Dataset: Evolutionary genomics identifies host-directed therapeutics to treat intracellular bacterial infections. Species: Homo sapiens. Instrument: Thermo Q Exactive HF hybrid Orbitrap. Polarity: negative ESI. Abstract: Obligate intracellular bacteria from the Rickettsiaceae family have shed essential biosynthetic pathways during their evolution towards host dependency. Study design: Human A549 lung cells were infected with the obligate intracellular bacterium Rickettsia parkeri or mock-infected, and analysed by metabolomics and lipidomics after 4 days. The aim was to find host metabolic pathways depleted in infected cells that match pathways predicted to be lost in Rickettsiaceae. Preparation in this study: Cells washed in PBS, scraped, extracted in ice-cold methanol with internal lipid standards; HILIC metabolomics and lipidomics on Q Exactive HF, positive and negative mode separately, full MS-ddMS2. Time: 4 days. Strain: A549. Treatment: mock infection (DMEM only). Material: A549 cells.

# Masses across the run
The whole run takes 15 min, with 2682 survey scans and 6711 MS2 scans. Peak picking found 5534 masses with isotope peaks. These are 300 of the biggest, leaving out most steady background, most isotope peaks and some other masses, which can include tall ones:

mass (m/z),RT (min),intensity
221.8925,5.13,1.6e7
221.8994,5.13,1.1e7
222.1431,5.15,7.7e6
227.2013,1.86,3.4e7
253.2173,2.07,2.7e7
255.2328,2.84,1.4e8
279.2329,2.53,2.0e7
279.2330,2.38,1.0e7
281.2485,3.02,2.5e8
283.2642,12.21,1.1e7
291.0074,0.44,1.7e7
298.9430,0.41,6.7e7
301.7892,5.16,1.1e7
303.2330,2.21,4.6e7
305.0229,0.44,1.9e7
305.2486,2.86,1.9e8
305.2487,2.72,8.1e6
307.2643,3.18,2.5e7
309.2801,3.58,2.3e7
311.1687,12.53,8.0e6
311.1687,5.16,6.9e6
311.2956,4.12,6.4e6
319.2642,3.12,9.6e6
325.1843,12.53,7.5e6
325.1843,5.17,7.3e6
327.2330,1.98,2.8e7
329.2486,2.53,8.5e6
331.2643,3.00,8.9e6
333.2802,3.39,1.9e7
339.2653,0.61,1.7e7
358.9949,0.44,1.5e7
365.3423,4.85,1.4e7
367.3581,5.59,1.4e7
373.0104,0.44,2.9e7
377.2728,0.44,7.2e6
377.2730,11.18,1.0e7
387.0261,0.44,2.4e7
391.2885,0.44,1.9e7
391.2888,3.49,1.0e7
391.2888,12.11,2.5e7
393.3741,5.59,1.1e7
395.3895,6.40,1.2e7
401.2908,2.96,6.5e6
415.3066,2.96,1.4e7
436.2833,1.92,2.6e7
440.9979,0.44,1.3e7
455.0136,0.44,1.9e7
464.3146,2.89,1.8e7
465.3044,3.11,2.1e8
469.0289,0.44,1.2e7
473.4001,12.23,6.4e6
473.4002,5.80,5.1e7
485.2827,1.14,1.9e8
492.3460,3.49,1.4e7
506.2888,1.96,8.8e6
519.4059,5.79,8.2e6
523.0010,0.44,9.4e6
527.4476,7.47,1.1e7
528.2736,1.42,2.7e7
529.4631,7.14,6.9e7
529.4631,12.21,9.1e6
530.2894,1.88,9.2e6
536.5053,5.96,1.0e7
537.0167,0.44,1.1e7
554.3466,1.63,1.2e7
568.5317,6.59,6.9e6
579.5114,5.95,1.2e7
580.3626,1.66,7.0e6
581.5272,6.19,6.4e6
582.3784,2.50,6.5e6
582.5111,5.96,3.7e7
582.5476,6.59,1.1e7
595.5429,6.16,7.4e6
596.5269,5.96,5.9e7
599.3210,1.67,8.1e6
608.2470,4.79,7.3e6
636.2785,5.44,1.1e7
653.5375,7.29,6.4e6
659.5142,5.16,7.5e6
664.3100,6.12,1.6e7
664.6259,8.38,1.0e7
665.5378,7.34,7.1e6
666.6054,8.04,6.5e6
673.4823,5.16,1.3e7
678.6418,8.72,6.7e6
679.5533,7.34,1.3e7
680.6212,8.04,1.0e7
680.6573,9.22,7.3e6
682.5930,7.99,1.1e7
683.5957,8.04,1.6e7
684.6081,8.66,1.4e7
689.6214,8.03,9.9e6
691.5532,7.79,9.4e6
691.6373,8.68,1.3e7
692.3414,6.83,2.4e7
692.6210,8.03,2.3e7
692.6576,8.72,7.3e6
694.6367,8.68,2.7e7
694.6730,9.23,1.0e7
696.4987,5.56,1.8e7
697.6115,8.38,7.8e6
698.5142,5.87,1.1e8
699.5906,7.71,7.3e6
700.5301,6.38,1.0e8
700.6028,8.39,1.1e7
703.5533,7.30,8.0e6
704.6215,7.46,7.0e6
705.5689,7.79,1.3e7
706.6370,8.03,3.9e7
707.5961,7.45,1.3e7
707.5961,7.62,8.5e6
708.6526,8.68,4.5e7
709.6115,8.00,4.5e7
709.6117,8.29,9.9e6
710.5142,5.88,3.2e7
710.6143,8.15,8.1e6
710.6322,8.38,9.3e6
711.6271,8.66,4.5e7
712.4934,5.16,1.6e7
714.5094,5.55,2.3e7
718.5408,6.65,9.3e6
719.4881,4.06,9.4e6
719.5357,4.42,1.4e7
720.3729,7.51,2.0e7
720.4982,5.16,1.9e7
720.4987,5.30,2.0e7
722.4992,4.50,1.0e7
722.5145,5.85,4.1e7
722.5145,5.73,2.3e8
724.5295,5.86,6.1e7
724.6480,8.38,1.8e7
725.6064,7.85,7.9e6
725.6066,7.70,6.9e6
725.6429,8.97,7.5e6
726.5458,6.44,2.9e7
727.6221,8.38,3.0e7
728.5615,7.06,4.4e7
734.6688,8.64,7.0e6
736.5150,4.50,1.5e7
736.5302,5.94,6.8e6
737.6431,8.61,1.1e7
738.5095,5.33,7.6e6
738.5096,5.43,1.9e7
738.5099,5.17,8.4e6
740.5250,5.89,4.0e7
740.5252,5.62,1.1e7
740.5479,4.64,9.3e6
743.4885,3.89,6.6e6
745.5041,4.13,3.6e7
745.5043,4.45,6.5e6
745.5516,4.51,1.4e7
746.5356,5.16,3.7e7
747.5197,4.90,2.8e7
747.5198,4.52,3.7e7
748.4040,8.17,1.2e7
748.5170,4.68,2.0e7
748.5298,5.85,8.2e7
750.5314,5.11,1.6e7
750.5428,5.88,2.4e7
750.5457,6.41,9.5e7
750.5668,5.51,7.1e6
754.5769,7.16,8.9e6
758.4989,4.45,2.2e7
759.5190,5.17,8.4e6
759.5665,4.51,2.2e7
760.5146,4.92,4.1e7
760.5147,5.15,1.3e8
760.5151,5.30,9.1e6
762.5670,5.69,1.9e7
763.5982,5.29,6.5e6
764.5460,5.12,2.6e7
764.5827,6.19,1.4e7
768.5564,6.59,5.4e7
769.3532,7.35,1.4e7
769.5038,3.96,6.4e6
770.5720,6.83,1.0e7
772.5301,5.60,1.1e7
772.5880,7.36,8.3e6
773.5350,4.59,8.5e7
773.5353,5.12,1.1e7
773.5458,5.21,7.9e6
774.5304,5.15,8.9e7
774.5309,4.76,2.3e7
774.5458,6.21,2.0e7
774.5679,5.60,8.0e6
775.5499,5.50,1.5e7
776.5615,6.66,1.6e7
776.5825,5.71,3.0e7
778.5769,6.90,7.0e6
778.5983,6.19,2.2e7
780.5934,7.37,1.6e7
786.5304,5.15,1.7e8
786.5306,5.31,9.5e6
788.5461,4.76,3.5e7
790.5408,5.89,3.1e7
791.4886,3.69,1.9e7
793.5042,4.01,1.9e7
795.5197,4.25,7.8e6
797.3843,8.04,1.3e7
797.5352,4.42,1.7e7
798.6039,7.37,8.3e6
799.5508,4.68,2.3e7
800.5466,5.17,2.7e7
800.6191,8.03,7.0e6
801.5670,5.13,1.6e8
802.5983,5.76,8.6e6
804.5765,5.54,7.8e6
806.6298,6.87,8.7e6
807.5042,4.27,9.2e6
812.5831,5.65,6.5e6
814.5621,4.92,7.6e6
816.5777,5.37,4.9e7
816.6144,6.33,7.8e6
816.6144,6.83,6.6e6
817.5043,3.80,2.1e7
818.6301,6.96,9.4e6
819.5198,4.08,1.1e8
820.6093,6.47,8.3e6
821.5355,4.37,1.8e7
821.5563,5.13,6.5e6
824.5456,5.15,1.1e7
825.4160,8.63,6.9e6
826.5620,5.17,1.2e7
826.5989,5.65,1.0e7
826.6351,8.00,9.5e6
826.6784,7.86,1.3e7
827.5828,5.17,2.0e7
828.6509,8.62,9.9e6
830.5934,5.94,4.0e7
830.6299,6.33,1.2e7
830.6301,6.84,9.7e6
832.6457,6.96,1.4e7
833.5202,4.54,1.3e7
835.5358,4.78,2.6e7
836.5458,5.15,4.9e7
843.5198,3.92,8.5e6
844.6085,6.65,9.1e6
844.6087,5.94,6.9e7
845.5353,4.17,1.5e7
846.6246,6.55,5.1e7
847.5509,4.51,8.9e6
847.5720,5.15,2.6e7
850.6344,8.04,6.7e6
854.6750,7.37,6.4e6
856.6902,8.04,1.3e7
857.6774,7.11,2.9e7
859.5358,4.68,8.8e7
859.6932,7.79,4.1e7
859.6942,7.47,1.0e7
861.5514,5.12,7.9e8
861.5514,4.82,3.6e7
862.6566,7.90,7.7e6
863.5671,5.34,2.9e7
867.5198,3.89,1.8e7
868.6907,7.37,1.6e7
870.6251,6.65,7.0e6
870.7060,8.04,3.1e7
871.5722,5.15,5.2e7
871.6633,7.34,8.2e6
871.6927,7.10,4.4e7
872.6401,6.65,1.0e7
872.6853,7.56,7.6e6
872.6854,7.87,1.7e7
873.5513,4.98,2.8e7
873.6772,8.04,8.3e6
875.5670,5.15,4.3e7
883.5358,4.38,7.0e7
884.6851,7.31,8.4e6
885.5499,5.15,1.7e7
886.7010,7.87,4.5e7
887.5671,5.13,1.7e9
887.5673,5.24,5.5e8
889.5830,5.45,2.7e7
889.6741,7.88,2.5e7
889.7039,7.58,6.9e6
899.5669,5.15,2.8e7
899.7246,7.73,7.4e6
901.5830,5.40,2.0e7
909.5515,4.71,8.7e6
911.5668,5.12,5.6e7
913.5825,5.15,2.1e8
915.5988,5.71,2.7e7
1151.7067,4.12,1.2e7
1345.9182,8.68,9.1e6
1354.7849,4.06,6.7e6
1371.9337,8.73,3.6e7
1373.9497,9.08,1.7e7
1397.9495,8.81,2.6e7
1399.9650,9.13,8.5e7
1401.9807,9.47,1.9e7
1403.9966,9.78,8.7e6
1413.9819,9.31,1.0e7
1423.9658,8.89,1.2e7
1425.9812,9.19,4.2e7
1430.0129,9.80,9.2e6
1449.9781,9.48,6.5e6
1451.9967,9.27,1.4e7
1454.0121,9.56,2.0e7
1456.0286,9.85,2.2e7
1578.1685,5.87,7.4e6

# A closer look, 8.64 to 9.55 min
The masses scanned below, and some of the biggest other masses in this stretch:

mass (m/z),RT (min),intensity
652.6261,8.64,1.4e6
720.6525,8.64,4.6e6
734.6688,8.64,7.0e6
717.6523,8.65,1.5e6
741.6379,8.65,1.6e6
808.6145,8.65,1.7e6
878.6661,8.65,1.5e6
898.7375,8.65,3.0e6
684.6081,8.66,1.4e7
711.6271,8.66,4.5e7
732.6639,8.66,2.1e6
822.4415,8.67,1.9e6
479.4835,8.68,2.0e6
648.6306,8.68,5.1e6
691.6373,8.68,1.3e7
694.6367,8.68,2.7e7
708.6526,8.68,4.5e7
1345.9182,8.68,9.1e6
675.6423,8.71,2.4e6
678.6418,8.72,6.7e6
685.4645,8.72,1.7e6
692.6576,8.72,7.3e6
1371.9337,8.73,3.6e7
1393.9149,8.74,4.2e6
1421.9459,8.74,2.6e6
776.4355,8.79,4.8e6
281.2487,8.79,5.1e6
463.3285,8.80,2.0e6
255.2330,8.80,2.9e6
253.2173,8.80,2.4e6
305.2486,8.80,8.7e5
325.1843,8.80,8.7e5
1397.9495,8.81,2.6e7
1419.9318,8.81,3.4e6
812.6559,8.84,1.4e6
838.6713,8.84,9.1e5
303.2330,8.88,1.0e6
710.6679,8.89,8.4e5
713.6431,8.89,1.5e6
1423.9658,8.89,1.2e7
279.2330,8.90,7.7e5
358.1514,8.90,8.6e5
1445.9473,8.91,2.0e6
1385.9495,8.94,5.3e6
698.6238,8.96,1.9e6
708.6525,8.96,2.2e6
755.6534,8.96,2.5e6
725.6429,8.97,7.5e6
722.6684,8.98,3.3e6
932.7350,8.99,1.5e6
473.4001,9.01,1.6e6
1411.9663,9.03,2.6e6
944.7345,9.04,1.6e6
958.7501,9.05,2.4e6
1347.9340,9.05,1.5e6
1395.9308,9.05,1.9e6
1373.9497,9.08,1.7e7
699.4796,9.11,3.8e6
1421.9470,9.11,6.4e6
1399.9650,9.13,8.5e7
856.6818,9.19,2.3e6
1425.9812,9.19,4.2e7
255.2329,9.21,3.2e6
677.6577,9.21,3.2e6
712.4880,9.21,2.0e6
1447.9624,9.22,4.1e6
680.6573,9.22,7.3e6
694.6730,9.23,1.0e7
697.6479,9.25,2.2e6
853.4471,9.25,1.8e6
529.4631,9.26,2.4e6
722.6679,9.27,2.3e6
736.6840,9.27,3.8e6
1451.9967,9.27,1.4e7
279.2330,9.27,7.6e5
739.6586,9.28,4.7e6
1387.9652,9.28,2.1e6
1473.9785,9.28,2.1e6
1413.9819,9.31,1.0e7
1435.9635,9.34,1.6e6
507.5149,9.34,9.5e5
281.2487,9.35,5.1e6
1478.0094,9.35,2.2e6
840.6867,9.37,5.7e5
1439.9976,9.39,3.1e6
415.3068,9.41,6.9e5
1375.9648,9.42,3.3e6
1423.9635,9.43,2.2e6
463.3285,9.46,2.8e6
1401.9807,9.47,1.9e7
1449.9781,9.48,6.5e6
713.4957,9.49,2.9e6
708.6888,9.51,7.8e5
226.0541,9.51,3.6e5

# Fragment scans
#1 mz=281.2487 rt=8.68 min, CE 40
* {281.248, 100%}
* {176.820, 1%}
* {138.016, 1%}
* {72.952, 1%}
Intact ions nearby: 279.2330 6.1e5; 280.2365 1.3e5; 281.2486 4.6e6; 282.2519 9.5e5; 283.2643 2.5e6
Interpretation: Ion formula probably C18H33O2-. A better scan would help confirm this.

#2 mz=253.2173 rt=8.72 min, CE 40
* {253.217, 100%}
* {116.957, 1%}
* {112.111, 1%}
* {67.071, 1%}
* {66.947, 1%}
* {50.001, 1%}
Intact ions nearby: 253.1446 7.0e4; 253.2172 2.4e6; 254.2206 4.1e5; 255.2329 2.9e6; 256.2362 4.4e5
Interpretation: Ion formula probably C16H29O2-. A better scan would help confirm this.

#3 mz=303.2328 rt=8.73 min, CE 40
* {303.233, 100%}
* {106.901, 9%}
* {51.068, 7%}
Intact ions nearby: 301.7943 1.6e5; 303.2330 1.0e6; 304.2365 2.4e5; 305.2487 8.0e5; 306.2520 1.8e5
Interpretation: Ion formula probably C20H31O2-. A better scan would help confirm this.

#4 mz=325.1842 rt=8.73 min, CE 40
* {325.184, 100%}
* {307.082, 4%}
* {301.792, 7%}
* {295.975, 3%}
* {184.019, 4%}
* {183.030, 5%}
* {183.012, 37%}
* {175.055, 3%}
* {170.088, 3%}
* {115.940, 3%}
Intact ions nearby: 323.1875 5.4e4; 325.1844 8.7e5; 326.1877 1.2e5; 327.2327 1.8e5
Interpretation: [M-H]- of C18H30O3S; a weak lead is 4-dodecan-3-ylbenzenesulfonic acid, CCCCCCCCCC(CC)c1ccc(S(=O)(=O)O)cc1 or something close to it. A better scan would help confirm this. (p = 0.50).
Possible structures for C18H30O3S [M-H]- (probability):
  4-dodecan-3-ylbenzenesulfonic acid, CCCCCCCCCC(CC)c1ccc(S(=O)(=O)O)cc1 (0.22)
  Dodecylbenzenesulfonic acid, CCCCCCCCCCCCc1ccc(S(=O)(=O)O)cc1 (0.07)
  4-dodecan-4-ylbenzenesulfonic acid, CCCCCCCCC(CCC)c1ccc(S(=O)(=O)O)cc1 (0.05)
  4-dodecan-6-ylbenzenesulfonic acid, CCCCCCC(CCCCC)c1ccc(S(=O)(=O)O)cc1 (0.05)
  4-dodecan-5-ylbenzenesulfonic acid, CCCCCCCC(CCCC)c1ccc(S(=O)(=O)O)cc1 (0.05)
  other (0.56)
Annotated peaks:
  183.012: C8H7O3S-
  184.019: C8H8O3S-•
  325.184: precursor

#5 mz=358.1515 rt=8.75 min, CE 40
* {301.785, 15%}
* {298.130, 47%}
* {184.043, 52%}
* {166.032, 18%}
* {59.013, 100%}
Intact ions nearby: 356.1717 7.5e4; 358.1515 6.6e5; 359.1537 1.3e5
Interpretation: Likely metal adduct ion. (p = 0.59)

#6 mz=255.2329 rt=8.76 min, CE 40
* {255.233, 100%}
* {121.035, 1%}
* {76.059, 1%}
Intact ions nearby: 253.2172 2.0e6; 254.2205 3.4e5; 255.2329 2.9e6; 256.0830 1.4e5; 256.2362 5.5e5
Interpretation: Ion formula probably C16H31O2-. A better scan would help confirm this.

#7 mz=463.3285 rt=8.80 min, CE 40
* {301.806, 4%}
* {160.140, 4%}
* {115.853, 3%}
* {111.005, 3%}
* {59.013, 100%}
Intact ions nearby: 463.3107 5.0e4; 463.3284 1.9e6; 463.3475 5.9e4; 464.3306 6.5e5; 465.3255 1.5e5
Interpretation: Ion formula probably C24H47O8-.

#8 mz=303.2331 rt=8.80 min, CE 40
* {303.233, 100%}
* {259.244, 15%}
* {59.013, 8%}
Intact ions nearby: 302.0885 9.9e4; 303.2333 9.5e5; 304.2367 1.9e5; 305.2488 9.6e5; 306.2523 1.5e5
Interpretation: Ion formula probably C20H31O2-. A better scan would help confirm this. (p = 0.88).
Annotated peaks:
  259.244: C19H31-
  303.233: precursor

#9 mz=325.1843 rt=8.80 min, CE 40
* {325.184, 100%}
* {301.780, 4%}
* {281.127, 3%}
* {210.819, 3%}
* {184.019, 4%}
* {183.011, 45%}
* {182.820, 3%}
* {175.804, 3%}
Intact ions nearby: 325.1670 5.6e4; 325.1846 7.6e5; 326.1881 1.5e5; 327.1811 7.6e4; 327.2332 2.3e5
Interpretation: Likely formula C18H30O3S ([M-H]-, ion C18H29O3S-). A better scan would help confirm this. (p = 0.93).
Possible structures for C18H30O3S [M-H]- (probability):
  4-dodecan-3-ylbenzenesulfonic acid, CCCCCCCCCC(CC)c1ccc(S(=O)(=O)O)cc1 (0.16)
  4-dodecan-6-ylbenzenesulfonic acid, CCCCCCC(CCCCC)c1ccc(S(=O)(=O)O)cc1 (0.11)
  4-dodecan-2-ylbenzenesulfonic acid, CCCCCCCCCCC(C)c1ccc(S(=O)(=O)O)cc1 (0.06)
  Dodecylbenzenesulfonic acid, CCCCCCCCCCCCc1ccc(S(=O)(=O)O)cc1 (0.05)
  other (0.62)
Annotated peaks:
  183.011: C8H7O3S-
  325.184: precursor

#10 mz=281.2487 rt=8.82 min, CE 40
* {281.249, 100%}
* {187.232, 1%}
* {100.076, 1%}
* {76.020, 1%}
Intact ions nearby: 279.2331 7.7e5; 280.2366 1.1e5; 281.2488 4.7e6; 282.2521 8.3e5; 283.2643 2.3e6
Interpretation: Ion formula probably C18H33O2-. A better scan would help confirm this.

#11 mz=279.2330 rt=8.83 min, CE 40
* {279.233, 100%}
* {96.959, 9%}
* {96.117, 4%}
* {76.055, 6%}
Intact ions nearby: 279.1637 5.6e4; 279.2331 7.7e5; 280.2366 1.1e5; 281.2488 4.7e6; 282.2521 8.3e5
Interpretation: Ion formula probably C18H31O2-. A better scan would help confirm this.

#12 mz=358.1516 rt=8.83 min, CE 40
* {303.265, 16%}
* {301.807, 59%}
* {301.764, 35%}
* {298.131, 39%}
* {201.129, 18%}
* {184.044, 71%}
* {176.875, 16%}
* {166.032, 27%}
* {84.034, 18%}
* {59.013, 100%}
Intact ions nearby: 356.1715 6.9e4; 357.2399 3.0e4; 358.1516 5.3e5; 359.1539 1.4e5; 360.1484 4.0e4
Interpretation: Ion formula probably C16H24NO8-. Some main peaks are unassigned, so the spectrum may be mixed.

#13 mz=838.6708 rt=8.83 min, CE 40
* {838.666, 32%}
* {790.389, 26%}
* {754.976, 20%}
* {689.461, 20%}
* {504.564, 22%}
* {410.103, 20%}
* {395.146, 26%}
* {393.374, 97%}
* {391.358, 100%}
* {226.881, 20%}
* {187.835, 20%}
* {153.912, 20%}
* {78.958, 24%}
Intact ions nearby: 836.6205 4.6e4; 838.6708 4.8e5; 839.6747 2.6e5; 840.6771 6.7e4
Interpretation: Ion formula probably C49H93NO7P-. (p = 0.59).
Annotated peaks:
  78.958: O3P-
  391.358: C26H47O2-
  393.374: C26H49O2-
  838.666: precursor

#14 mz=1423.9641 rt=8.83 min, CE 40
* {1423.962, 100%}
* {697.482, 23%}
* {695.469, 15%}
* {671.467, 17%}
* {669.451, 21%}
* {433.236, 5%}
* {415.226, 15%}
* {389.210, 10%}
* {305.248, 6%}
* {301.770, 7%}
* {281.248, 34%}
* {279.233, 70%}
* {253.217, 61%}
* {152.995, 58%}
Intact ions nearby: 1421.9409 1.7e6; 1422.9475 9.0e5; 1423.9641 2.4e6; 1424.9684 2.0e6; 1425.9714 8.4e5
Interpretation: Ion formula probably C79H141O17P2-. (p = 0.72).
Annotated peaks:
  152.995: C3H6O5P-
  253.217: C16H29O2-
  279.233: C18H31O2-
  281.248: C18H33O2-
  305.248: C20H33O2-
  389.210: C19H34O6P-
  415.226: C21H36O6P-
  433.236: C21H38O7P-
  1423.962: precursor

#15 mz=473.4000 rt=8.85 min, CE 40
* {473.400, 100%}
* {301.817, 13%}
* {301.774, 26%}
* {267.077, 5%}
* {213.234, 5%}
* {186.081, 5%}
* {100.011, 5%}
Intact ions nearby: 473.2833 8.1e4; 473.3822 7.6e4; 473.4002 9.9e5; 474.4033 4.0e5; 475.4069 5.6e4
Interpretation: Ion formula probably C31H53O3-. A better scan would help confirm this.

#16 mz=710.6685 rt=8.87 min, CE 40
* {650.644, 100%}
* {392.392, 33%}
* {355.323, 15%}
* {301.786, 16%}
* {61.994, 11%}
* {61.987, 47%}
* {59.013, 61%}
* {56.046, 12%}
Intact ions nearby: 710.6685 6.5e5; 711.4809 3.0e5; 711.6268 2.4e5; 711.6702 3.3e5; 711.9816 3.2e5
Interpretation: Composition C44H88NO5-; not identified further.

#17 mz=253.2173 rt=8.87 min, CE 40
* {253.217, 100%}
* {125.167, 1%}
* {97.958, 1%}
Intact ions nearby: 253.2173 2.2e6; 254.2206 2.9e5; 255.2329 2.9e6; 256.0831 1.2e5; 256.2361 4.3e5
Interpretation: Ion formula probably C16H29O2-. A better scan would help confirm this.

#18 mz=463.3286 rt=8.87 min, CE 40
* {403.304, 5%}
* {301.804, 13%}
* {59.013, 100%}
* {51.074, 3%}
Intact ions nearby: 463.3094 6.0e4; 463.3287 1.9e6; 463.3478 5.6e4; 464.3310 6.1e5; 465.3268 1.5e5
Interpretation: Ion formula probably C24H47O8-. A better scan would help confirm this.

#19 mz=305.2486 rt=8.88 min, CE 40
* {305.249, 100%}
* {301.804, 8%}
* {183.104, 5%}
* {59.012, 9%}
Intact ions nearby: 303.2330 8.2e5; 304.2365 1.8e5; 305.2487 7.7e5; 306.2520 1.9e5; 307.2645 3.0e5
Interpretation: Ion formula probably C20H33O2-. A better scan would help confirm this.

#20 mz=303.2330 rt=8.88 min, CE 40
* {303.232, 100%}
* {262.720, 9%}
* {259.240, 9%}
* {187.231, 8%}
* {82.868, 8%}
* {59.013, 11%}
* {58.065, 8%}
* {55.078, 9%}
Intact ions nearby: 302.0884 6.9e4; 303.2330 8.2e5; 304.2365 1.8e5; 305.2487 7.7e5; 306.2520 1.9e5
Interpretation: Ion formula probably C20H31O2-. A better scan would help confirm this.

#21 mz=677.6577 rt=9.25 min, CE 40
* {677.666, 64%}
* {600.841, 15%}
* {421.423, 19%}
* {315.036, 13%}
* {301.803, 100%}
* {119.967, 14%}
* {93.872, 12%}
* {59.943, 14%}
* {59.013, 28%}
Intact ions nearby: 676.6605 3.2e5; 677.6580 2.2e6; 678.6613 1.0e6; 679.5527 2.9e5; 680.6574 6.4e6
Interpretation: Likely inorganic or metal-containing ion. (p = 0.65)

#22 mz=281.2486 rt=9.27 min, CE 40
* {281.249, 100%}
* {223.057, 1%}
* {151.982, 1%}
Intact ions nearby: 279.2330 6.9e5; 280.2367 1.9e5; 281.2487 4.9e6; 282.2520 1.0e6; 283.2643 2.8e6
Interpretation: Ion formula probably C18H33O2-. A better scan would help confirm this.

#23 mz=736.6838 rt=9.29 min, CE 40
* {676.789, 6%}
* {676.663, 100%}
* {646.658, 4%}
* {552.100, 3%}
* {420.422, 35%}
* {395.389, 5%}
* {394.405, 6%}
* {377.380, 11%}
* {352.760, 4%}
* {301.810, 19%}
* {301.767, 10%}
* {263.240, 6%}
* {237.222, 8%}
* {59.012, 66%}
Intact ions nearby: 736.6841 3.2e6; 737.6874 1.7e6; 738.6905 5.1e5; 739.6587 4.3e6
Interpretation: Composition C46H90NO5-; not identified further.

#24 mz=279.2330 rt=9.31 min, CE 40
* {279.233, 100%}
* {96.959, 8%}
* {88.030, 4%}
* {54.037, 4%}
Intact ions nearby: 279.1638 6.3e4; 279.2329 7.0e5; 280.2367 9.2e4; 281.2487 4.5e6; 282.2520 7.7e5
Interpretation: Ion formula probably C18H31O2-. A better scan would help confirm this.

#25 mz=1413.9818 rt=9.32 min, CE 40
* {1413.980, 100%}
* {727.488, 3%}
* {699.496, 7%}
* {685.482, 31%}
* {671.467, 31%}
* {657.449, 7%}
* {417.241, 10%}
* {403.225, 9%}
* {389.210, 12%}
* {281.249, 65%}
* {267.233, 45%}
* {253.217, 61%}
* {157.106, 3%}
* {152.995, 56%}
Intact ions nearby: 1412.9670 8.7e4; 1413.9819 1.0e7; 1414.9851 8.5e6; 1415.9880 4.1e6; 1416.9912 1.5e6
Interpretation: A weak lead: CL 69:4, C78H144O17P2, [M-H]-. A better scan would help confirm this. (p = 0.66).
Annotated peaks:
  152.995: C3H6O5P-
  253.217: C16H29O2-
  267.233: C17H31O2-
  281.249: C18H33O2-
  389.210: C19H34O6P-
  403.225: C20H36O6P-
  417.241: C21H38O6P-
  1413.980: precursor

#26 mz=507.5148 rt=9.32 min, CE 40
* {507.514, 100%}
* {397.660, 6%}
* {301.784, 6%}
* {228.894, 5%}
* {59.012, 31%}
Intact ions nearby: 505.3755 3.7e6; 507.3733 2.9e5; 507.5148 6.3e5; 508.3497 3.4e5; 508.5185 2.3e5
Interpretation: Ion formula probably C34H67O2-. A better scan would help confirm this.

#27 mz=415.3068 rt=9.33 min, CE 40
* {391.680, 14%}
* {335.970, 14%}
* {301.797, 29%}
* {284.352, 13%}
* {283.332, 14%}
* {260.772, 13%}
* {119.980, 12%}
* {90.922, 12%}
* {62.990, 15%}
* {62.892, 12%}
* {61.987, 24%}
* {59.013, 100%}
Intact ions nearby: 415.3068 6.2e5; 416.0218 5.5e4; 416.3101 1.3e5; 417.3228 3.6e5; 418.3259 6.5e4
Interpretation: Ion formula probably C23H43O6-. A better scan would help confirm this. Some main peaks are unassigned, so the spectrum may be mixed.

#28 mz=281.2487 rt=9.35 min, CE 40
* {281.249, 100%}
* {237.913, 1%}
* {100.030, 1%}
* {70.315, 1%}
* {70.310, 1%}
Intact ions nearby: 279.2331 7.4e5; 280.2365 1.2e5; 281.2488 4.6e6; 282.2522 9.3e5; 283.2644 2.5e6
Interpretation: Ion formula probably C18H33O2-. A better scan would help confirm this.

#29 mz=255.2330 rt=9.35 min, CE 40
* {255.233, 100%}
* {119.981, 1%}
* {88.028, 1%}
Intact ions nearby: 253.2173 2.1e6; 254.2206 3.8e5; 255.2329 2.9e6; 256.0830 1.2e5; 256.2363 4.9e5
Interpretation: Ion formula probably C16H31O2-. A better scan would help confirm this.

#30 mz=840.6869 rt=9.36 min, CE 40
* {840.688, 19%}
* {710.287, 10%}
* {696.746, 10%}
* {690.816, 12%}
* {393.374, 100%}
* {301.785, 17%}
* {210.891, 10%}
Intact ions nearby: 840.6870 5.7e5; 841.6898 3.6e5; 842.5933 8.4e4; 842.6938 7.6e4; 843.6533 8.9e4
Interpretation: A weak lead: PE O-44:2, C49H96NO7P, [M-H]-. (p = 0.59).
Annotated peaks:
  393.374: C26H49O2-
  840.688: precursor

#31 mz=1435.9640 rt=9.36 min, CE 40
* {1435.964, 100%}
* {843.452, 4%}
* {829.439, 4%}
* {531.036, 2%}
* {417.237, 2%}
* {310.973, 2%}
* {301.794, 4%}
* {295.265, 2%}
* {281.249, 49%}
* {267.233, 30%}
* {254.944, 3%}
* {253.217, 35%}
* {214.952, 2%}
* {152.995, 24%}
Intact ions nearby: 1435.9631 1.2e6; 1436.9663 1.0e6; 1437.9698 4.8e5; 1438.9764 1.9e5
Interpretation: Comes out with scan 25, and together they fit one molecule, C78H144O17P2, as [M-H]- there and [M+Na-2H]- here. So this ion is probably C78H142NaO17P2-.
Annotated peaks:
  214.952: C3H5O7P2-
  253.217: C16H29O2-
  254.944: C3H6NaO8P2-
  267.233: C17H31O2-
  281.249: C18H33O2-
  295.265: C19H35O2-
  1435.964: precursor

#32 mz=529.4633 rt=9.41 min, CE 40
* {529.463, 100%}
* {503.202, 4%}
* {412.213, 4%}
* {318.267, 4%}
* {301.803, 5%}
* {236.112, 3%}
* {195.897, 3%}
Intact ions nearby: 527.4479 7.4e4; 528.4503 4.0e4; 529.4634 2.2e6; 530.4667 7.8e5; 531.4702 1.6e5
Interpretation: Ion formula probably C35H61O3-. A better scan would help confirm this.

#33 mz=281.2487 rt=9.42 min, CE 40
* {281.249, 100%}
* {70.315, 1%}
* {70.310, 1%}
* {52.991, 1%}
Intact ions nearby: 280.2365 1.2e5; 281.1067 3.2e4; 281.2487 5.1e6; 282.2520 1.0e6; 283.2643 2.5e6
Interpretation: Ion formula probably C18H33O2-. A better scan would help confirm this.

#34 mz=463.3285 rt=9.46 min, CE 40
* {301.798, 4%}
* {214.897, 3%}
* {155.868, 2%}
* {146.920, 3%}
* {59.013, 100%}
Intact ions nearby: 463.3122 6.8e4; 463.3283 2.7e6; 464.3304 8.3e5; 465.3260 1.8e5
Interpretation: Ion formula probably C24H47O8-.

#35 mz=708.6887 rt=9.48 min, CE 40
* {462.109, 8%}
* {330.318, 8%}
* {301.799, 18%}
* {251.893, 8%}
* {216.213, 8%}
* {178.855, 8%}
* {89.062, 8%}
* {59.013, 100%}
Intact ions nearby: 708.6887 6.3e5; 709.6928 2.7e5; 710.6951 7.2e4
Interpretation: Ion formula probably C45H90NO4-.

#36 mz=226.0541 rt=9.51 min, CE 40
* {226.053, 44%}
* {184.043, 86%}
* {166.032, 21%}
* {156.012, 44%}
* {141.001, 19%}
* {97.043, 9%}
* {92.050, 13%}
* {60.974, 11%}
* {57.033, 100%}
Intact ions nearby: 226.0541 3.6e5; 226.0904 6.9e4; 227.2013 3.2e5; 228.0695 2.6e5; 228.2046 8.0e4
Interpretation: Precursor loses C2H2O to 184.043, C2H4O2 to 166.032.

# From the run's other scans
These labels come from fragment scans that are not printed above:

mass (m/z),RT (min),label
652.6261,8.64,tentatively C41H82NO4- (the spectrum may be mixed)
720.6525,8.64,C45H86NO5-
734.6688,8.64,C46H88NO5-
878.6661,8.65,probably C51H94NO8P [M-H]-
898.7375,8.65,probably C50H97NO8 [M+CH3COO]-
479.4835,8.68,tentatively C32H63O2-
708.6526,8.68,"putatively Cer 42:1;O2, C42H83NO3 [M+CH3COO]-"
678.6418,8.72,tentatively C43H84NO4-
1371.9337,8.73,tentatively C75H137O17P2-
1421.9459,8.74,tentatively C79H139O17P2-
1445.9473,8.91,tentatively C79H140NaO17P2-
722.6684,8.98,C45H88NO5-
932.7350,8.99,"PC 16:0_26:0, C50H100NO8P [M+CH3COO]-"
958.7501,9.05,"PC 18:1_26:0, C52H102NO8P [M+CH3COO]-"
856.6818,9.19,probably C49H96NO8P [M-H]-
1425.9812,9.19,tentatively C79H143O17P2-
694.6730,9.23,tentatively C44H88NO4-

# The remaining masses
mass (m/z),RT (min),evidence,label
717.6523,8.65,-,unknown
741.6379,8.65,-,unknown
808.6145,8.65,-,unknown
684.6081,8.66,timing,probably [M+Cl]- of the molecule that gives 708.6526 (putatively Cer 42:1;O2)
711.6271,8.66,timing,probably [M+NO3]- of the molecule that gives 708.6526 (putatively Cer 42:1;O2)
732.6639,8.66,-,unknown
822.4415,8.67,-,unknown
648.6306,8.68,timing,probably [M-H]- of the molecule that gives 708.6526 (putatively Cer 42:1;O2)
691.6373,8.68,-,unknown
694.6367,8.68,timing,probably [M+HCOO]- of the molecule that gives 708.6526 (putatively Cer 42:1;O2)
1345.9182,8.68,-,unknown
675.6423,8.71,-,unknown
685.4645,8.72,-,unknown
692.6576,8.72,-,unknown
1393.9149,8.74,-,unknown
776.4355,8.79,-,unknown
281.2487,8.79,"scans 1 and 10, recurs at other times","tentatively C18H33O2- (perhaps background, or a peak's tail)"
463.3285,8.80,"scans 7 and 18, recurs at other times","tentatively C24H47O8- (perhaps background, or a peak's tail)"
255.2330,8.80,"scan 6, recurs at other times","tentatively C16H31O2- (perhaps background, or a peak's tail)"
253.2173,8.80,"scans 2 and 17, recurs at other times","tentatively C16H29O2- (perhaps background, or a peak's tail)"
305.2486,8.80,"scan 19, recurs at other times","tentatively C20H33O2- (perhaps background, or a peak's tail)"
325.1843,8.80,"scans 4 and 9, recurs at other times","tentatively 4-dodecan-3-ylbenzenesulfonic acid or an isomer, C18H30O3S [M-H]-, usually a lab contaminant (perhaps background, or a peak's tail)"
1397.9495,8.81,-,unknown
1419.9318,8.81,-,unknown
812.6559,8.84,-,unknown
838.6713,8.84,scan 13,tentatively C49H93NO7P-
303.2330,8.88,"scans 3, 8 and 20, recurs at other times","tentatively C20H31O2- (perhaps background, or a peak's tail)"
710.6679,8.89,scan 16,probably C44H88NO5-
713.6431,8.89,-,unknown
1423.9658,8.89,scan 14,tentatively C79H141O17P2-
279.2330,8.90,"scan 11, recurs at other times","tentatively C18H31O2- (perhaps background, or a peak's tail)"
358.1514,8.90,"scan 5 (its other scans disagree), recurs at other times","probably a metal adduct ion (perhaps background, or a peak's tail)"
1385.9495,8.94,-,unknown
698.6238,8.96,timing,probably [M+Cl]- of the molecule that gives 722.6684 (C43H85NO3)
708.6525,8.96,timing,probably [M+HCOO]- of the molecule that gives 722.6684 (C43H85NO3)
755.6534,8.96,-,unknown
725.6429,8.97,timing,probably [M+NO3]- of the molecule that gives 722.6684 (C43H85NO3)
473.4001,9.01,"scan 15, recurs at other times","tentatively C31H53O3- (perhaps background, or a peak's tail)"
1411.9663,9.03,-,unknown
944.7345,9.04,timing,probably [M+HCOO]- of the molecule that gives 958.7501 (PC 18:1_26:0)
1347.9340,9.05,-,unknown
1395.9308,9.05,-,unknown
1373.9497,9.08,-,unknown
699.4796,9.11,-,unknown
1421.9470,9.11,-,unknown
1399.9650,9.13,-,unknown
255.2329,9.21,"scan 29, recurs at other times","tentatively C16H31O2- (perhaps background, or a peak's tail)"
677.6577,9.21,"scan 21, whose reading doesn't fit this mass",unknown
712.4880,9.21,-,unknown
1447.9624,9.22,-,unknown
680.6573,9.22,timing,probably [M+HCOO]- of the molecule that gives 694.6730 (tentatively C42H85NO2)
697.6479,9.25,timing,probably [M+NO3]- of the molecule that gives 694.6730 (tentatively C42H85NO2)
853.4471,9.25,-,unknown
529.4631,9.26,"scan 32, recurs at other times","tentatively C35H61O3- (perhaps background, or a peak's tail)"
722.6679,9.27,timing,probably [M+HCOO]- of the molecule that gives 736.6840 (C44H87NO3)
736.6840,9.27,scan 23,"probably C46H90NO5-, which with 722.6679 and 739.6586 fits [M+CH3COO]- of C44H87NO3"
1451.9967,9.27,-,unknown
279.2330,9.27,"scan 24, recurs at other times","tentatively C18H31O2- (perhaps background, or a peak's tail)"
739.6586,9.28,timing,probably [M+NO3]- of the molecule that gives 736.6840 (C44H87NO3)
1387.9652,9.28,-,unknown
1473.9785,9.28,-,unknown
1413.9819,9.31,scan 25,"tentatively CL 69:4, C78H144O17P2 [M-H]-"
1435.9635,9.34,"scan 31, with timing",probably [M+Na-2H]- of the molecule that gives 1413.9819 (tentatively CL 69:4)
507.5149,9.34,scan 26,tentatively C34H67O2-
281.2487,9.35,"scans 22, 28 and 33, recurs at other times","tentatively C18H33O2- (perhaps background, or a peak's tail)"
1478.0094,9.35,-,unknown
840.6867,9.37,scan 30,"tentatively PE O-44:2, C49H96NO7P [M-H]-"
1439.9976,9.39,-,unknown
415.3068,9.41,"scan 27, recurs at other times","tentatively C23H43O6- (the spectrum may be mixed) (perhaps background, or a peak's tail)"
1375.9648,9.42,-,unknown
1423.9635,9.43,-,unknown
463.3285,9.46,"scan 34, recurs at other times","tentatively C24H47O8- (perhaps background, or a peak's tail)"
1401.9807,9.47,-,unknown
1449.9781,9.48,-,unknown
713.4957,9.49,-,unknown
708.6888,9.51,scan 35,tentatively C45H90NO4-
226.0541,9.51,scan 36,unknown

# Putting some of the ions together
- At 8.68 min, 5 masses probably come from one molecule, putatively Cer 42:1;O2 (C42H83NO3): 708.6526 [M+CH3COO]-, 648.6306 [M-H]-, 694.6367 [M+HCOO]-, 684.6081 [M+Cl]- and 711.6271 [M+NO3]-.
- At 8.98 min, 4 masses probably come from one molecule, C43H85NO3: 722.6684 [M+CH3COO]-, 708.6525 [M+HCOO]-, 698.6238 [M+Cl]- and 725.6429 [M+NO3]-.
- At 9.05 min, 2 masses probably come from one molecule, PC 18:1_26:0 (C52H102NO8P): 958.7501 [M+CH3COO]- and 944.7345 [M+HCOO]-.
- At 9.23 min, 3 masses probably come from one molecule, C42H85NO2: 694.6730 [M+CH3COO]-, 680.6573 [M+HCOO]- and 697.6479 [M+NO3]-.
- At 9.27 min, 3 masses probably come from one molecule, C44H87NO3: 736.6840 [M+CH3COO]-, 722.6679 [M+HCOO]- and 739.6586 [M+NO3]-.
- At 9.31 min, 2 masses probably come from one molecule, tentatively CL 69:4 (C78H144O17P2): 1413.9819 [M-H]- and 1435.9635 [M+Na-2H]-.